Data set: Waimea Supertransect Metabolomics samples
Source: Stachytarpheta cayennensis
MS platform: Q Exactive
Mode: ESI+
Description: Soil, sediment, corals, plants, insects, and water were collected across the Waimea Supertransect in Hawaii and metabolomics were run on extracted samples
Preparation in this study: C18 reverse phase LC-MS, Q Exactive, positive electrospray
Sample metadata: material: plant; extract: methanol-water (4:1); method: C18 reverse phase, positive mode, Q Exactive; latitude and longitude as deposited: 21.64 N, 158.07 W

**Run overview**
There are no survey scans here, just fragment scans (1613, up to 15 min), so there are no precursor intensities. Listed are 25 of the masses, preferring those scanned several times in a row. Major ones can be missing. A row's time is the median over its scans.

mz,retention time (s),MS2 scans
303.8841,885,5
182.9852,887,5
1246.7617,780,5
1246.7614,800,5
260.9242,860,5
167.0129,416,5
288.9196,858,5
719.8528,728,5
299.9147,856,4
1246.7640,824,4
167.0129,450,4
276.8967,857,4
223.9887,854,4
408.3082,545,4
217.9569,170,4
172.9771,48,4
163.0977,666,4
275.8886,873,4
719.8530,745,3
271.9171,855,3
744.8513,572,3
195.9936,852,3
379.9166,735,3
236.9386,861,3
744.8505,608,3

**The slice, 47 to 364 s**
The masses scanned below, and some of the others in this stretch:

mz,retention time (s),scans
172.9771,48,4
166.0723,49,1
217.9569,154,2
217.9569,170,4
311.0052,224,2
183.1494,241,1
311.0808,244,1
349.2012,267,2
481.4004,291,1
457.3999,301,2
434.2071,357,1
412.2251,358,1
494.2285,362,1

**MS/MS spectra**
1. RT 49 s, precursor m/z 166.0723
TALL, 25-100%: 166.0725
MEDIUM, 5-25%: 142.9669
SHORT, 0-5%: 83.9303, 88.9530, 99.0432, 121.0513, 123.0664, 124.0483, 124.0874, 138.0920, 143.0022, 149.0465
Precursor loses NH3 to 149.0465, HNCO to 123.0664. No formula scored well. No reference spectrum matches.

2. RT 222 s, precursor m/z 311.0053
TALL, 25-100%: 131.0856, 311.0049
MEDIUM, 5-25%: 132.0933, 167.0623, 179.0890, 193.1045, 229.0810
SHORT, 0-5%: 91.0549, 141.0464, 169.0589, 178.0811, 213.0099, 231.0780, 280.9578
No formula scored well. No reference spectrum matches.

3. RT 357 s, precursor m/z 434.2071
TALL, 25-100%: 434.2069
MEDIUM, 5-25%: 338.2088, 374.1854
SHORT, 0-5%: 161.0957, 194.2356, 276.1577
Tentative composition C22H34ClNNaO4+. Confidence 0.84.
Peak assignments: m/z 161.0957 C11H13O+ | m/z 276.1577 C14H23NNaO3+ | m/z 374.1854 C20H30ClNNaO2+ loss of C2H4O2 | m/z 434.2069 precursor
Candidates for C22H34ClNO4 [M+Na]+, with the chance of each: CC(=O)OC(CC=CCl)C(C)C(=O)C=CCCNC(=O)CCC=CC(C)(C)C (0.22) | none of these (0.78)

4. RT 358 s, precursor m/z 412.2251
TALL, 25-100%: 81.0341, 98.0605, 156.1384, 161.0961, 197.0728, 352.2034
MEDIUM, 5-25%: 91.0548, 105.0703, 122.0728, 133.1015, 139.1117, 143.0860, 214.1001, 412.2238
Likely formula C22H34ClNO4 ([M+H]+, ion C22H35ClNO4+). Confidence 0.76.
Peak assignments: m/z 81.0341 C5H5O+ | m/z 91.0548 C7H7+ | m/z 98.0605 C5H8NO+ | m/z 105.0703 C8H9+ | m/z 122.0728 C5H13ClN+ | m/z 133.1015 C10H13+ | m/z 139.1117 C9H15O+ | m/z 143.0860 C11H11+ | m/z 156.1384 C9H18NO+ | m/z 161.0961 C11H13O+ | m/z 197.0728 C11H14ClO+ | m/z 214.1001 C11H17ClNO+ | m/z 352.2034 C20H31ClNO2+ loss of C2H4O2 | m/z 412.2238 precursor
Candidates for C22H34ClNO4 [M+H]+, with the chance of each: CC(=O)OC(CC=CCl)C(C)C(=O)C=CCCNC(=O)CCC=CC(C)(C)C (0.40) | none of these (0.60)

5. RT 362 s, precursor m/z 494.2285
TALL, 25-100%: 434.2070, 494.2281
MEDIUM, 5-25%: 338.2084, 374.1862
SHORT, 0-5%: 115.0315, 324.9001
Tentative composition C24H38ClNNaO6+. Confidence 0.78.
Peak assignments: m/z 338.2084 C20H29NNaO2+ | m/z 374.1862 C20H30ClNNaO2+ | m/z 434.2070 C22H34ClNNaO4+ loss of C2H4O2 | m/z 494.2281 precursor

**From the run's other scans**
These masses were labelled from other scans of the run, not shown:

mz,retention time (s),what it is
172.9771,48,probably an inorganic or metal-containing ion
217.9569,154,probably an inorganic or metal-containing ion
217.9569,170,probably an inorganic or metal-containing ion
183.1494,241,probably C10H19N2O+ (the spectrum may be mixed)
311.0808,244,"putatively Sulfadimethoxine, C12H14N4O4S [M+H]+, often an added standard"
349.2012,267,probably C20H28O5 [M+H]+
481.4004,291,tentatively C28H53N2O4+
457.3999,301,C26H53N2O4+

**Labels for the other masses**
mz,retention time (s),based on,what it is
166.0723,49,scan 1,unknown
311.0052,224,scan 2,unknown
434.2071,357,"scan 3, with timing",probably [M+Na]+ of the molecule that gives 412.2251 (C22H34ClNO4)
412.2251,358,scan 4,probably C22H34ClNO4 [M+H]+
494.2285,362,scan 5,tentatively C24H38ClNNaO6+

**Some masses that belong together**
- At 358 s, 2 masses probably come from one molecule, C22H34ClNO4: 412.2251 [M+H]+ and 434.2071 [M+Na]+.